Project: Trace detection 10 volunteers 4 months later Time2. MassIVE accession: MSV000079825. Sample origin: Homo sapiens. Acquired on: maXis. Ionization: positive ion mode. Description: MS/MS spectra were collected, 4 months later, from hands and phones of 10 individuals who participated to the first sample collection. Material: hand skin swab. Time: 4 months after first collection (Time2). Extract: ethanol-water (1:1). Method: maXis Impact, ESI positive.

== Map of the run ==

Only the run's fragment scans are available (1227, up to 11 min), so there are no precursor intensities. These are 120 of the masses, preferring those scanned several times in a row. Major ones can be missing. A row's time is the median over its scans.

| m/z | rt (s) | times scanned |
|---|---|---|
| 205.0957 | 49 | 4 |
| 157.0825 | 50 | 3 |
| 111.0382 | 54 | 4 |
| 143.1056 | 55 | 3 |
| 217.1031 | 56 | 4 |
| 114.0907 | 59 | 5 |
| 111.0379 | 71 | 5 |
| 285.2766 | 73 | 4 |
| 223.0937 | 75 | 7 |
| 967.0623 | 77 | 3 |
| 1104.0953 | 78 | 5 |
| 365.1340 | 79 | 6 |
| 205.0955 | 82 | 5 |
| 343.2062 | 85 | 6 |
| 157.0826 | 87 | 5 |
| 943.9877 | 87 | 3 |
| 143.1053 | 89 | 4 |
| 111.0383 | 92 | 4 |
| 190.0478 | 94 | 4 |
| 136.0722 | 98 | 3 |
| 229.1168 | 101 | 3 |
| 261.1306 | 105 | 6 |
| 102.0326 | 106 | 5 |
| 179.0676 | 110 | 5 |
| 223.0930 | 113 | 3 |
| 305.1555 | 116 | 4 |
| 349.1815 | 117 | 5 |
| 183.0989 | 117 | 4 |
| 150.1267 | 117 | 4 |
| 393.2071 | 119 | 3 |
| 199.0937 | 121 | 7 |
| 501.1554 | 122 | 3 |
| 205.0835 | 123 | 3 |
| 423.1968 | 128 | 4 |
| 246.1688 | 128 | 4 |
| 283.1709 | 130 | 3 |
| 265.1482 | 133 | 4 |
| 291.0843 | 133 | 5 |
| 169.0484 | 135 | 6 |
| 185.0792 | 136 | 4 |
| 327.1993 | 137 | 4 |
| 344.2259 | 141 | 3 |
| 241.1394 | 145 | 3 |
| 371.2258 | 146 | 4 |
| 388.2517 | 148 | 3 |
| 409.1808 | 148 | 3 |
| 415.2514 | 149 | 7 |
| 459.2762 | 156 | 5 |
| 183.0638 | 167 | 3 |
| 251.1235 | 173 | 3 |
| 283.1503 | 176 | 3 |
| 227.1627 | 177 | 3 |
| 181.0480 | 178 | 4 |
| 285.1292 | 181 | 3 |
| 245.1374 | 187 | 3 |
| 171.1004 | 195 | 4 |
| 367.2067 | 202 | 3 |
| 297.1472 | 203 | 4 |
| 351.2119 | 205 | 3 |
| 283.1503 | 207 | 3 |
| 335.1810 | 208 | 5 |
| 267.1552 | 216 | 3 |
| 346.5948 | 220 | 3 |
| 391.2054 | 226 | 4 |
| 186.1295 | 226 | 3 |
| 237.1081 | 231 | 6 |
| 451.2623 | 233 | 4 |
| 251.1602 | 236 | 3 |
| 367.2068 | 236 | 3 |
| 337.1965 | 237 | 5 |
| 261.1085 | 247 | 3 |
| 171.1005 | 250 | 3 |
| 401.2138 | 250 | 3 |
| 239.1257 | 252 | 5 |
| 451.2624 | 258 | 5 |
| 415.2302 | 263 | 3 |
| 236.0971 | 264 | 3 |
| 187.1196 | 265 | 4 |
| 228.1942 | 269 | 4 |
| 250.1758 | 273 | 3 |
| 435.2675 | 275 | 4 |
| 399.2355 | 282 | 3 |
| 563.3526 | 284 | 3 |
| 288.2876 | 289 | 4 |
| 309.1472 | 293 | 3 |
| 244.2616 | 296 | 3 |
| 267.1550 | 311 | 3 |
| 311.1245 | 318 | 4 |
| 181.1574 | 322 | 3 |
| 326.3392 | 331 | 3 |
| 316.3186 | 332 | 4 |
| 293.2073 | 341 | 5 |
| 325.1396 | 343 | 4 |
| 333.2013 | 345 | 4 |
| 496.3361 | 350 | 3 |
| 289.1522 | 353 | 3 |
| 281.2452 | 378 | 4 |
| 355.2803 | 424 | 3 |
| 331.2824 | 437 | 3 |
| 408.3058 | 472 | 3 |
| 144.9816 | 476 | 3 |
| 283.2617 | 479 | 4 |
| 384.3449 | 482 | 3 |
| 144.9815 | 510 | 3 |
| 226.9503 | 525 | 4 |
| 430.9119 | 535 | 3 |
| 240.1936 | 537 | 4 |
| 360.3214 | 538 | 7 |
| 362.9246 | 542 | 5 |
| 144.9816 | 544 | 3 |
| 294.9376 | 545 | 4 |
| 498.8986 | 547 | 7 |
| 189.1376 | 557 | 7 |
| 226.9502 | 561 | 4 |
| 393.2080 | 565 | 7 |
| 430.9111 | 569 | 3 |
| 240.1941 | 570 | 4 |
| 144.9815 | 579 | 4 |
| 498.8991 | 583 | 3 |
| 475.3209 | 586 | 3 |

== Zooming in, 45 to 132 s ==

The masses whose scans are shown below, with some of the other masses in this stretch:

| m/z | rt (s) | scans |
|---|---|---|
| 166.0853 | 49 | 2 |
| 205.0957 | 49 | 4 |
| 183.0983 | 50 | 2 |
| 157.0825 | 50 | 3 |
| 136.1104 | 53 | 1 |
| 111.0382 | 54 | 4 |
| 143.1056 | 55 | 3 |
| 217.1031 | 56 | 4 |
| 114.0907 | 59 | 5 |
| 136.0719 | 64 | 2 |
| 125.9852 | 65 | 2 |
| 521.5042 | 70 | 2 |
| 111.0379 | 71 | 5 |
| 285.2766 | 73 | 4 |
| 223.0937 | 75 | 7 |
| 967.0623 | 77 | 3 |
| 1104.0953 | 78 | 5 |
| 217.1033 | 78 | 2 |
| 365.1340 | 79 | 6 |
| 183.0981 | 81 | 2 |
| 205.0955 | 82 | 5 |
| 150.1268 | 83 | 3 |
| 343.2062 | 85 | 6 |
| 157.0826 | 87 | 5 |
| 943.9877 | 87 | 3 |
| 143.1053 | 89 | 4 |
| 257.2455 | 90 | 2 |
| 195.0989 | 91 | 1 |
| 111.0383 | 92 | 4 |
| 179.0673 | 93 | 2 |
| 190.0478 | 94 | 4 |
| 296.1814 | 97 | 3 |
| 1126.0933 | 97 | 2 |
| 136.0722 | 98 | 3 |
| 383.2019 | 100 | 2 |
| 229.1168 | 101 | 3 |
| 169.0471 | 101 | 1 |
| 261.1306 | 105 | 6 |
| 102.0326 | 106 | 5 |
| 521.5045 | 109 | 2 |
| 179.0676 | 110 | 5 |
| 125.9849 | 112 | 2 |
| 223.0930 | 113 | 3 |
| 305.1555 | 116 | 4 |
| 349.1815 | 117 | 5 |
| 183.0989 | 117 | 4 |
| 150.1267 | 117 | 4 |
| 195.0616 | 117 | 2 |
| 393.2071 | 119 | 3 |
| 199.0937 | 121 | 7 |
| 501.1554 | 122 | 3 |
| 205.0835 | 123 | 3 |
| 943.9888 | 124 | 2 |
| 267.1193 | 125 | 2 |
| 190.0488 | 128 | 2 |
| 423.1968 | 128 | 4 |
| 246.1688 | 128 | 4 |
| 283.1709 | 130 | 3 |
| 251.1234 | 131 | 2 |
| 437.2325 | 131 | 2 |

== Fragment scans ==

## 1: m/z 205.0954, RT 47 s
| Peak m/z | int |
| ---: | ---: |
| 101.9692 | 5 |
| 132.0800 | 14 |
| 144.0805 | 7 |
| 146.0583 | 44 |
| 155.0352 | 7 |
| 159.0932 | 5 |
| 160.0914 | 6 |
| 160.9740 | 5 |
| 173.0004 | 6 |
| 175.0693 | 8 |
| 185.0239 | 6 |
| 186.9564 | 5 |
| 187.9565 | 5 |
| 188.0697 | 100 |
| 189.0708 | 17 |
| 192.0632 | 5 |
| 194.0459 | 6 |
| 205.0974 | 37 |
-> Ion C11H13N2O2+, likely [M+H]+ of C11H12N2O2; structure open. This scan alone may not settle the call. Confidence 0.79.
Assigned peaks: m/z 132.0800 C9H10N+ (loss of C2H3NO2) | m/z 144.0805 C10H10N+ (loss of CH3NO2) | m/z 146.0583 C9H8NO+ (loss of C2H5NO) | m/z 159.0932 C10H11N2+ (loss of CH2O2) | m/z 188.0697 C11H10NO2+ (loss of NH3) | m/z 205.0974 precursor
Chance of each structure for C11H12N2O2 [M+H]+: 2-(1H-indol-3-ylmethylamino)acetic acid, O=C(O)CNCc1c[nH]c2ccccc12 (48%) | Tryptophan, NC(Cc1c[nH]c2ccccc12)C(=O)O (11%) | not listed (41%)

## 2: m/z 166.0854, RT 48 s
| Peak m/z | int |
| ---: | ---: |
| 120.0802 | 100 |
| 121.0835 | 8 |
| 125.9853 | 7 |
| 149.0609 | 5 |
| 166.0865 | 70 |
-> Ion C9H12NO2+, likely [M+H]+ of C9H11NO2; structure open. This scan alone may not settle the call. Confidence 0.81.
Assigned peaks: m/z 120.0802 C8H10N+ (loss of CH2O2) | m/z 149.0609 C9H9O2+ (loss of NH3) | m/z 166.0865 precursor
Chance of each structure: Cinnamic acid, O=C(O)C=Cc1ccccc1 as [M+NH4]+ (8%) | Phenylalanine, NC(Cc1ccccc1)C(=O)O as [M+H]+ (4%) | not listed (88%)

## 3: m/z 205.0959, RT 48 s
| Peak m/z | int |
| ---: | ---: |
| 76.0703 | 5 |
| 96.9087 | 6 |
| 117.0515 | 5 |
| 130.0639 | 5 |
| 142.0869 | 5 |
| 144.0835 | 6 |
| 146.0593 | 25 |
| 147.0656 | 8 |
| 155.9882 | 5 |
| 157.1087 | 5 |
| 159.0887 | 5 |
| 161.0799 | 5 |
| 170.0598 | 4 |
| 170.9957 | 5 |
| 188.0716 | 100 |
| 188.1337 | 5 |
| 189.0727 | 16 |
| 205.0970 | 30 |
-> Tentatively 2-(1H-indol-3-ylmethylamino)acetic acid, O=C(O)CNCc1c[nH]c2ccccc12 (C11H12N2O2, [M+H]+). This scan alone may not settle the call. Confidence 0.51.
Assigned peaks: m/z 130.0639 C9H8N+ (loss of C2H5NO2) | m/z 146.0593 C9H8NO+ (loss of C2H5NO) | m/z 170.0598 C11H8NO+ (loss of H2O + NH3) | m/z 188.0716 C11H10NO2+ (loss of NH3) | m/z 205.0970 precursor
Chance of each structure for C11H12N2O2 [M+H]+: 2-(1H-indol-3-ylmethylamino)acetic acid, O=C(O)CNCc1c[nH]c2ccccc12 (51%) | Tryptophan, NC(Cc1c[nH]c2ccccc12)C(=O)O (11%) | not listed (38%)

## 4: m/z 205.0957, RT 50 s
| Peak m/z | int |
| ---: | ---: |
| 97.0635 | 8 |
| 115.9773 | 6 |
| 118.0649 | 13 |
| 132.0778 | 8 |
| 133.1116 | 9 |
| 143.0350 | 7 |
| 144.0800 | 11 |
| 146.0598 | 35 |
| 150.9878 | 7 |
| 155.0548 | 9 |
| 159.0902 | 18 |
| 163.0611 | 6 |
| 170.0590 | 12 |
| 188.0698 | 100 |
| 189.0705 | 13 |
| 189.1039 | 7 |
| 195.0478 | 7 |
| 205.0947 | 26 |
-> Likely Tryptophan, NC(Cc1c[nH]c2ccccc12)C(=O)O (C11H12N2O2, [M+H]+). Confidence 0.79. Class: Indoles and derivatives.
Assigned peaks: m/z 97.0635 C6H9O+ (loss of C5H4N2O) | m/z 118.0649 C8H8N+ (piece *c1c[nH]c2ccccc12) | m/z 144.0800 C10H10N+ (loss of CH3NO2) | m/z 146.0598 C9H8NO+ (loss of C2H5NO) | m/z 159.0902 C10H11N2+ tryptophan immonium | m/z 170.0590 C11H8NO+ (loss of H2O + NH3) | m/z 188.0698 C11H10NO2+ (loss of NH3) | m/z 205.0947 precursor
Chance of each structure for C11H12N2O2 [M+H]+: Tryptophan, NC(Cc1c[nH]c2ccccc12)C(=O)O (79%) | not listed (21%)

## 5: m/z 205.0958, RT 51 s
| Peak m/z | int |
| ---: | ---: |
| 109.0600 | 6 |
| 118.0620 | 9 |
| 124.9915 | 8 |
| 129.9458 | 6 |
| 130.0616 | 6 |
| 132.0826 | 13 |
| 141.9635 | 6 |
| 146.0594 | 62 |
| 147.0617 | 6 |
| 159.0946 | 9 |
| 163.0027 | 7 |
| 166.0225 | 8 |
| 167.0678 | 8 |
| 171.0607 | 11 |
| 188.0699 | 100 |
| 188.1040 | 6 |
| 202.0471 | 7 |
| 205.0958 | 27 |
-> Ion C11H13N2O2+, likely [M+H]+ of C11H12N2O2; structure open. This scan alone may not settle the call. Confidence 0.75.
Assigned peaks: m/z 146.0594 C9H8NO+ (loss of C2H5NO) | m/z 188.0699 C11H10NO2+ (loss of NH3) | m/z 205.0958 precursor
Chance of each structure for C11H12N2O2 [M+H]+: Tryptophan, NC(Cc1c[nH]c2ccccc12)C(=O)O (20%) | not listed (80%)

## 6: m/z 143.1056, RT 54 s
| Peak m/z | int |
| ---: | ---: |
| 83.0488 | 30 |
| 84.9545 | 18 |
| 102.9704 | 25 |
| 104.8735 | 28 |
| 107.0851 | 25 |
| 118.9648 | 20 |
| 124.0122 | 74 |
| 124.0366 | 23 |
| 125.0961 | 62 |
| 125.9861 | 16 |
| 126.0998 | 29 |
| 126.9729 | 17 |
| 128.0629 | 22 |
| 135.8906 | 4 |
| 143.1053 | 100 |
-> Tentative composition C8H15O2+. This scan alone may not settle the call. Some main peaks are unassigned, so the spectrum may be mixed.

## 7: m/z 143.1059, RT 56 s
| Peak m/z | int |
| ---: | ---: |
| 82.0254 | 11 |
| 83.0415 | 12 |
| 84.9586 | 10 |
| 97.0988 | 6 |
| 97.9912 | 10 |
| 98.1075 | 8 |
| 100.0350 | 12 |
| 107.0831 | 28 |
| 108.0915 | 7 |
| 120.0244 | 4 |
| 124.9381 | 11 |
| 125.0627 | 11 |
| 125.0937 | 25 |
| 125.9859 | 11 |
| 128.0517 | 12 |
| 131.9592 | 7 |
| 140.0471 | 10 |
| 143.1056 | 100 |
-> Tentative composition C8H15O2+. This scan alone may not settle the call.

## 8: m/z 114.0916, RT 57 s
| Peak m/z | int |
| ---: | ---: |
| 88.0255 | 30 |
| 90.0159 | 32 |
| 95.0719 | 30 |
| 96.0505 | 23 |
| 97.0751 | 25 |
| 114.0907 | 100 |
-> The ion is C6H12NO+.

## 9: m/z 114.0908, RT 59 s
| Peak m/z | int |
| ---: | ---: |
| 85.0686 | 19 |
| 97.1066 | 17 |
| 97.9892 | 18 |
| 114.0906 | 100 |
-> Tentative composition C6H12NO+.

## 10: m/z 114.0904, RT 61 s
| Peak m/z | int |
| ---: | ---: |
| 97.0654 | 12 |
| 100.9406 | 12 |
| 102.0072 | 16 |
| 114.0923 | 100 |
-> The ion is C6H12NO+. This scan alone may not settle the call.

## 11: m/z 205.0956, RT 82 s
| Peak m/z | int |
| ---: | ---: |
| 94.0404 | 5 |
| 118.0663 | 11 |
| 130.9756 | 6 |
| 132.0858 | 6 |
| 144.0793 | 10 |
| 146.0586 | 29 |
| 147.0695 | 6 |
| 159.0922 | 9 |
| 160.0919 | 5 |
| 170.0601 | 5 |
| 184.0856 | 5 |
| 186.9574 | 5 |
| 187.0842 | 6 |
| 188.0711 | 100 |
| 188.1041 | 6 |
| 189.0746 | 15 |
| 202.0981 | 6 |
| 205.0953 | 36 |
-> Likely Tryptophan, NC(Cc1c[nH]c2ccccc12)C(=O)O (C11H12N2O2, [M+H]+). Confidence 0.85. Class: Indoles and derivatives.
Assigned peaks: m/z 118.0663 C8H8N+ (piece *c1c[nH]c2ccccc12) | m/z 144.0793 C10H10N+ (loss of CH3NO2) | m/z 146.0586 C9H8NO+ (loss of C2H5NO) | m/z 159.0922 C10H11N2+ tryptophan immonium | m/z 170.0601 C11H8NO+ (loss of H2O + NH3) | m/z 187.0842 C11H11N2O+ (loss of H2O) | m/z 188.0711 C11H10NO2+ (loss of NH3) | m/z 205.0953 precursor
Chance of each structure for C11H12N2O2 [M+H]+: Tryptophan, NC(Cc1c[nH]c2ccccc12)C(=O)O (85%) | not listed (15%)

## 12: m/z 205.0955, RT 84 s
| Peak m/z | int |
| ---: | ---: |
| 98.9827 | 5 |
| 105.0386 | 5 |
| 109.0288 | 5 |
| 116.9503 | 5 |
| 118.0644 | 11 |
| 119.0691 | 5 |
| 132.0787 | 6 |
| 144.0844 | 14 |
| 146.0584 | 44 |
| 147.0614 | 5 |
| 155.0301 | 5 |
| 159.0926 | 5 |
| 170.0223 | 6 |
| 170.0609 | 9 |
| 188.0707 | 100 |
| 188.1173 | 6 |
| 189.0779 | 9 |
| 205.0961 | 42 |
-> Likely Tryptophan, NC(Cc1c[nH]c2ccccc12)C(=O)O (C11H12N2O2, [M+H]+). Confidence 0.81. Class: Indoles and derivatives.
Assigned peaks: m/z 109.0288 C6H5O2+ (loss of C5H8N2) | m/z 118.0644 C8H8N+ (piece *c1c[nH]c2ccccc12) | m/z 132.0787 C9H10N+ (piece *Cc1c[nH]c2ccccc12) | m/z 146.0584 C9H8NO+ (loss of C2H5NO) | m/z 159.0926 C10H11N2+ tryptophan immonium | m/z 170.0609 C11H8NO+ (loss of H2O + NH3) | m/z 188.0707 C11H10NO2+ (loss of NH3) | m/z 205.0961 precursor
Chance of each structure for C11H12N2O2 [M+H]+: Tryptophan, NC(Cc1c[nH]c2ccccc12)C(=O)O (81%) | not listed (19%)

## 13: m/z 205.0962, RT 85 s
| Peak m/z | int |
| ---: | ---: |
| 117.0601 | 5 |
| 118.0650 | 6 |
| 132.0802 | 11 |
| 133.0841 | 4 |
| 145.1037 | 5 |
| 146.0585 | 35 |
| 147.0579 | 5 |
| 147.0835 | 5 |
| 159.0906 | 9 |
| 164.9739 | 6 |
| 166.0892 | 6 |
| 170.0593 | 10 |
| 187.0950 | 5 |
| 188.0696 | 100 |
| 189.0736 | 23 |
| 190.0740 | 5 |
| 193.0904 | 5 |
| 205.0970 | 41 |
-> Likely Tryptophan, NC(Cc1c[nH]c2ccccc12)C(=O)O (C11H12N2O2, [M+H]+). Confidence 0.87. Class: Indoles and derivatives. This scan alone may not settle the call.
Assigned peaks: m/z 118.0650 C8H8N+ (piece *c1c[nH]c2ccccc12) | m/z 132.0802 C9H10N+ (piece *Cc1c[nH]c2ccccc12) | m/z 146.0585 C9H8NO+ (loss of C2H5NO) | m/z 159.0906 C10H11N2+ tryptophan immonium | m/z 170.0593 C11H8NO+ (loss of H2O + NH3) | m/z 188.0696 C11H10NO2+ (loss of NH3) | m/z 205.0970 precursor
Chance of each structure for C11H12N2O2 [M+H]+: Tryptophan, NC(Cc1c[nH]c2ccccc12)C(=O)O (87%) | not listed (13%)

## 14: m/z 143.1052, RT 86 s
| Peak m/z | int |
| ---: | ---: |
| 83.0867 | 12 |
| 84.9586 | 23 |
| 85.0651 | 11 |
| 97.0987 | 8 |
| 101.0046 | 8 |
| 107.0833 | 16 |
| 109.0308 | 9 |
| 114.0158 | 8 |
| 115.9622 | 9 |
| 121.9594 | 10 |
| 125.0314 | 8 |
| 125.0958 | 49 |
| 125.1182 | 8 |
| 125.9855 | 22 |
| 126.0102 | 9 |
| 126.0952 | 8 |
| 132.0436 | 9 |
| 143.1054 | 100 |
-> Tentative composition C8H15O2+.

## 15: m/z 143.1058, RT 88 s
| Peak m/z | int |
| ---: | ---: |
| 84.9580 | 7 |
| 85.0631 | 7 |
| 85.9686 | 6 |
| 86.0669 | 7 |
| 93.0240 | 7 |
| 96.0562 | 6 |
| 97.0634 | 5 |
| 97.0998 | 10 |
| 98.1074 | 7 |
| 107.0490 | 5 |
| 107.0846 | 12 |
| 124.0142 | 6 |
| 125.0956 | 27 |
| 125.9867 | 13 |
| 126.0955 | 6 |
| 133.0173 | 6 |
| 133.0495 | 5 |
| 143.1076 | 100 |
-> Tentative composition C8H15O2+.

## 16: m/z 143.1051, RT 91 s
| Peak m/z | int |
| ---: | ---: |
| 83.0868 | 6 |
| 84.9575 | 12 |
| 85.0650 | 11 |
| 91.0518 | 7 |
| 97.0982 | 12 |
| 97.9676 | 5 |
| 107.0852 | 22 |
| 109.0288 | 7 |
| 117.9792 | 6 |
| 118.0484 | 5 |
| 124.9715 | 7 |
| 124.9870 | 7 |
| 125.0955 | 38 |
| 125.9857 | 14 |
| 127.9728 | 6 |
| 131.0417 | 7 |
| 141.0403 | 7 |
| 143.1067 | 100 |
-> The ion is C8H15O2+. This scan alone may not settle the call.

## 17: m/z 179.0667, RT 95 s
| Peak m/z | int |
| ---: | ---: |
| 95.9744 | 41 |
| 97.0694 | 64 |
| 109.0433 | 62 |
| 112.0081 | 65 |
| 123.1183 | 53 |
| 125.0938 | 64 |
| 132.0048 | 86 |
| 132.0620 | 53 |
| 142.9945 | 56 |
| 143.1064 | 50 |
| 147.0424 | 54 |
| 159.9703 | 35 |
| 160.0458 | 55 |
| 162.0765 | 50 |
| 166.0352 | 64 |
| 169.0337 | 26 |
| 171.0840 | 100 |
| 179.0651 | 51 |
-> Tentative composition C8H12NaO3+. Another ion of the same compound would help confirm this. Some main peaks are unassigned, so the spectrum may be mixed.

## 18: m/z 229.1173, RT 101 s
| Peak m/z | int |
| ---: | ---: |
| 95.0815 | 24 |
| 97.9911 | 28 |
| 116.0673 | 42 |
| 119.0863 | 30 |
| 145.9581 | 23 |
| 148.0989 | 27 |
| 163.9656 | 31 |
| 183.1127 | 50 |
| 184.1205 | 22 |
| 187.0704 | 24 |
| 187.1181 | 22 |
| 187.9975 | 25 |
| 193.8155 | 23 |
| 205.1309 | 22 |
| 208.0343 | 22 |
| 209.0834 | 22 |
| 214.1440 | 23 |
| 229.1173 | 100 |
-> Tentative composition C10H17N2O4+. This spectrum alone may not be enough to confirm it. Some main peaks are unassigned, so the spectrum may be mixed.

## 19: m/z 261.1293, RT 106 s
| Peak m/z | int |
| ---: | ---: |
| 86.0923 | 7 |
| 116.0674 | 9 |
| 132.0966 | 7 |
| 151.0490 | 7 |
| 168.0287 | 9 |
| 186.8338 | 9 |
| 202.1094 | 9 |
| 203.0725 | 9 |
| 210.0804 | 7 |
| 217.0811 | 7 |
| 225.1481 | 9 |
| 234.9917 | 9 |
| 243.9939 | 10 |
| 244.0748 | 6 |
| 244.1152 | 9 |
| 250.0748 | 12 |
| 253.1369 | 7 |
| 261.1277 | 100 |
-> Tentative composition C10H22NaO6+. Another ion of the same compound would help confirm this.

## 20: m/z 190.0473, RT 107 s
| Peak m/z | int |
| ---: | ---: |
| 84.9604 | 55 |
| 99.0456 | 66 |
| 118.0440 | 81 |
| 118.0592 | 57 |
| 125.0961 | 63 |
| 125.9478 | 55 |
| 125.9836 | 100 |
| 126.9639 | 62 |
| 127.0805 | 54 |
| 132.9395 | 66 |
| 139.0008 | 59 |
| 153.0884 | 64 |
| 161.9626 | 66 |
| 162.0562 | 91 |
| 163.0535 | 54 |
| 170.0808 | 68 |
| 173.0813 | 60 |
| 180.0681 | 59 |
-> Tentative composition C10H8NO3+. This scan alone may not settle the call. Some main peaks are unassigned, so the spectrum may be mixed.

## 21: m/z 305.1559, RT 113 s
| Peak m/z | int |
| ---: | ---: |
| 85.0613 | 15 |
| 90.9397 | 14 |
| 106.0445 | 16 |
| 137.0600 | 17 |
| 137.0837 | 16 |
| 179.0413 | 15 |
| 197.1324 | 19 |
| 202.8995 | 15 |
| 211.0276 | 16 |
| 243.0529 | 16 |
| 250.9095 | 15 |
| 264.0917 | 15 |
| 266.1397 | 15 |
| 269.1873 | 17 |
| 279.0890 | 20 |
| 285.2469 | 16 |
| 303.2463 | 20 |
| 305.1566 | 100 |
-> Tentative composition C12H26NaO7+. Another ion of the same compound would help confirm this. Some main peaks are unassigned, so the spectrum may be mixed.

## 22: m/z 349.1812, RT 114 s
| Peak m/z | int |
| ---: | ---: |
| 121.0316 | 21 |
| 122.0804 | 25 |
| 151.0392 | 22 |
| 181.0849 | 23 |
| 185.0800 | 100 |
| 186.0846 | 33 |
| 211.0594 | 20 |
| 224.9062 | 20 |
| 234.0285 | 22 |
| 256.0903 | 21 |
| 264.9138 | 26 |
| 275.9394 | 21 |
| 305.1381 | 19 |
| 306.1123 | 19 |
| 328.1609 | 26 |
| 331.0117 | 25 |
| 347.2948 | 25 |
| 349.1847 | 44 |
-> Tentative composition C14H30NaO8+. Another ion of the same compound would help confirm this. Some main peaks are unassigned, so the spectrum may be mixed.

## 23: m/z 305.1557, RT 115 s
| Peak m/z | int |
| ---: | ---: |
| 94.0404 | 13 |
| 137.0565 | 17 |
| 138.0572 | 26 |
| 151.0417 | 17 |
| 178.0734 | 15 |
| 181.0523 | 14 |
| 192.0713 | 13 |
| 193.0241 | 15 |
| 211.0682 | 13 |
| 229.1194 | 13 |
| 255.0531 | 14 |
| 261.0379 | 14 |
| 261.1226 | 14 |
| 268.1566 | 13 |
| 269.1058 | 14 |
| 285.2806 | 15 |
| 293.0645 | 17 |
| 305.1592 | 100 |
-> Tentative composition C12H26NaO7+. Another ion of the same compound would help confirm this. Some main peaks are unassigned, so the spectrum may be mixed.

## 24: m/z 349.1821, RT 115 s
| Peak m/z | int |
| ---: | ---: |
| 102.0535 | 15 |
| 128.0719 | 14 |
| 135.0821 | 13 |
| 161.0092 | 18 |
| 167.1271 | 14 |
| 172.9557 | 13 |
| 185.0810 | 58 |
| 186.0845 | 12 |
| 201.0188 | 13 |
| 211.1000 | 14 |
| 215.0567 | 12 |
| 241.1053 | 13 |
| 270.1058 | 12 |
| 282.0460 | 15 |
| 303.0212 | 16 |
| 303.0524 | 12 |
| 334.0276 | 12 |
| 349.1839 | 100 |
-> Tentative composition C14H30NaO8+. Another ion of the same compound would help confirm this.

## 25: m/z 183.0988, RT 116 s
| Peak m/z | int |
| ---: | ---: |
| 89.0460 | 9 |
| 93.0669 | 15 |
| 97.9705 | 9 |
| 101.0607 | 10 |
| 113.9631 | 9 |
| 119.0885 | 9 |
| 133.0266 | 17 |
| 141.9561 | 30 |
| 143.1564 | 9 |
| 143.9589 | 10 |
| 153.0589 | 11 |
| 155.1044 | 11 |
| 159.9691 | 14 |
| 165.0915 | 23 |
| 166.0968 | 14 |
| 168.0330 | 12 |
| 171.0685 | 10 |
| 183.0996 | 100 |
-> Tentative composition C10H15O3+. This scan alone may not settle the call.

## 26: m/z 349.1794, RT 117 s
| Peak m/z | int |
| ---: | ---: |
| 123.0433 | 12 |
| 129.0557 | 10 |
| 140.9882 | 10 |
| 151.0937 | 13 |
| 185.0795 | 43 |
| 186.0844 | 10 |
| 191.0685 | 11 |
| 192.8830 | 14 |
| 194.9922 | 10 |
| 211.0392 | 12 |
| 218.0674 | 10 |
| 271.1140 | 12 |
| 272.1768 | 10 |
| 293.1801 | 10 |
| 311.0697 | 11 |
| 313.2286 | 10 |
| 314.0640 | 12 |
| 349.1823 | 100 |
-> Tentative composition C14H30NaO8+. Another ion of the same compound would help confirm this.

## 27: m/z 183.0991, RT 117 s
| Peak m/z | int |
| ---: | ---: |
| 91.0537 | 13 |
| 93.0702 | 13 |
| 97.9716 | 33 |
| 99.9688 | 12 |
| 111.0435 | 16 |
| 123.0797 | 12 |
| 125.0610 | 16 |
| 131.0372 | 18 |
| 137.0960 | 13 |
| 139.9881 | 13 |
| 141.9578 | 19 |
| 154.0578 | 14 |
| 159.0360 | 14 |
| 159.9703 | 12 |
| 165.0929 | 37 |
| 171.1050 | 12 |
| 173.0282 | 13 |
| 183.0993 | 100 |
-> Tentative composition C10H15O3+. This scan alone may not settle the call. Some main peaks are unassigned, so the spectrum may be mixed.

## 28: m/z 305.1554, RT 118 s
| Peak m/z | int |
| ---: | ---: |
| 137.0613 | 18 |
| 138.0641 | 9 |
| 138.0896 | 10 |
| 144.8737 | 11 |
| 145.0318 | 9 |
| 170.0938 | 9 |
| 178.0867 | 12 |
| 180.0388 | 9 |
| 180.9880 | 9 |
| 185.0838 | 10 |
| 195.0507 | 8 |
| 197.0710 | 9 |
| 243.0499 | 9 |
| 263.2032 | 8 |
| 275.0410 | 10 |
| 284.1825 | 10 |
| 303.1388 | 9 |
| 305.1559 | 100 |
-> Tentative composition C12H26NaO7+. Another ion of the same compound would help confirm this.

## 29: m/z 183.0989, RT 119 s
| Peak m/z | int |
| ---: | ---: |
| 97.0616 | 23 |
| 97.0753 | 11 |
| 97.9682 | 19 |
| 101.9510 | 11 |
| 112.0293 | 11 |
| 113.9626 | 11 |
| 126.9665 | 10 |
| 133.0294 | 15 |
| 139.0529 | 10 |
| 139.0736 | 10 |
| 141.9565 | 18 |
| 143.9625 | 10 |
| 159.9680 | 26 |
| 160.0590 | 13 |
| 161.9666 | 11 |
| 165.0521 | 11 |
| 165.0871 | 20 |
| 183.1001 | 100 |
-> The ion is C10H15O3+. This scan alone may not settle the call. Some main peaks are unassigned, so the spectrum may be mixed.

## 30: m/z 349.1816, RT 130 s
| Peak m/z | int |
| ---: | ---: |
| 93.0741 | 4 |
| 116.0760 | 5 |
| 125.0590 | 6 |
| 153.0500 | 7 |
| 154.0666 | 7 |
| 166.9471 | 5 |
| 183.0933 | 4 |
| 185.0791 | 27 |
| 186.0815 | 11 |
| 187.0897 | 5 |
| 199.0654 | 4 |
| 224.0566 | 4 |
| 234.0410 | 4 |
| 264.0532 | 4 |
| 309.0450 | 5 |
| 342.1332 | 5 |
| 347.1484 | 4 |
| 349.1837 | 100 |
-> Tentative composition C14H30NaO8+. Another ion of the same compound would help confirm this.

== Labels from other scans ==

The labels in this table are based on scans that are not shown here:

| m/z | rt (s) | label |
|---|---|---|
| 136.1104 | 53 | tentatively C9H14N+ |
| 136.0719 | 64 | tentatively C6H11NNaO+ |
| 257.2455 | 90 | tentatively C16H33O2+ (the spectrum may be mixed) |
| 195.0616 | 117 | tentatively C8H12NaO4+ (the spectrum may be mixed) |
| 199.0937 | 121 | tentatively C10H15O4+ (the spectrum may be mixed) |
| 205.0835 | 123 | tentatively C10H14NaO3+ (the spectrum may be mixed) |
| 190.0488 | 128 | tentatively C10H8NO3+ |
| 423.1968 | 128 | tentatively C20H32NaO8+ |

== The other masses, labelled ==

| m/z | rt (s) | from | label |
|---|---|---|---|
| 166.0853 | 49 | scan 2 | probably C9H11NO2 [M+H]+ |
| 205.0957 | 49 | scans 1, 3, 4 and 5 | likely Tryptophan, C11H12N2O2 [M+H]+ |
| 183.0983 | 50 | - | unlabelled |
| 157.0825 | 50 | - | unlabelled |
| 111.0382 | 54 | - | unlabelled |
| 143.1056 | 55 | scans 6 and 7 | tentatively C8H15O2+ (the spectrum may be mixed) |
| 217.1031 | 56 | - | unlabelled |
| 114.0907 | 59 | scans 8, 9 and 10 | probably C6H12NO+ |
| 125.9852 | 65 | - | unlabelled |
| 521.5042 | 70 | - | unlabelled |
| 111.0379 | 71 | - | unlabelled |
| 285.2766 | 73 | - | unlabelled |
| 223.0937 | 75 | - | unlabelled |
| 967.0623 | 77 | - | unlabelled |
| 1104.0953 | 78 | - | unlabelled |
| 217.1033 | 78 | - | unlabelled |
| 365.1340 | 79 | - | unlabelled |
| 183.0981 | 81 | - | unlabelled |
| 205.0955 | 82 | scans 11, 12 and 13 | likely Tryptophan, C11H12N2O2 [M+H]+ |
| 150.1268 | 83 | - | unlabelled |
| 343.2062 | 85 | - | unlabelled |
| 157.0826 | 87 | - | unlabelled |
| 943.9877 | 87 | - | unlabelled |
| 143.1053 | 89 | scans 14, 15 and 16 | tentatively C8H15O2+ |
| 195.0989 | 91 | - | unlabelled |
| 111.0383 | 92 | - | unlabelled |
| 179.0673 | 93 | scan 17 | tentatively C8H12NaO3+ (the spectrum may be mixed) |
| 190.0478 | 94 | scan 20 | tentatively C10H8NO3+ (the spectrum may be mixed) |
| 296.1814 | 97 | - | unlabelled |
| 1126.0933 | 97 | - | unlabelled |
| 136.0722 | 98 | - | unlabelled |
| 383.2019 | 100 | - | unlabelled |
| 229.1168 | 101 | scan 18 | tentatively C10H17N2O4+ (the spectrum may be mixed) |
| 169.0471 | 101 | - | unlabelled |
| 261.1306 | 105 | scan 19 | tentatively C10H22NaO6+, in a PEG-type series, so probably a contaminant |
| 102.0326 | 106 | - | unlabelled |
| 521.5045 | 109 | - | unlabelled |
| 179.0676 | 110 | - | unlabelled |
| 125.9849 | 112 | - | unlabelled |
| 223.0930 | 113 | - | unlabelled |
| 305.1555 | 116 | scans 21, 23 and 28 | tentatively C12H26NaO7+ (the spectrum may be mixed), in a PEG-type series, so probably a contaminant |
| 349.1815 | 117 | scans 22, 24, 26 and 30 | tentatively C14H30NaO8+ (the spectrum may be mixed), in a PEG-type series, so probably a contaminant |
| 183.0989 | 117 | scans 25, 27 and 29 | tentatively C10H15O3+ |
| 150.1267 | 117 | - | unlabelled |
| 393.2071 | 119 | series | probably an ethoxylated polymer, in a series with steps of C2H4O |
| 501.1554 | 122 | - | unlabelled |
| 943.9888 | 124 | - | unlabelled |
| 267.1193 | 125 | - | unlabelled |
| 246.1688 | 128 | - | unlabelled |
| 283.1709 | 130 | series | probably an ethoxylated polymer, in a series with steps of C2H4O |
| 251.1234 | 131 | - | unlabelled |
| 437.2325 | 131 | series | probably an ethoxylated polymer, in a series with steps of C2H4O |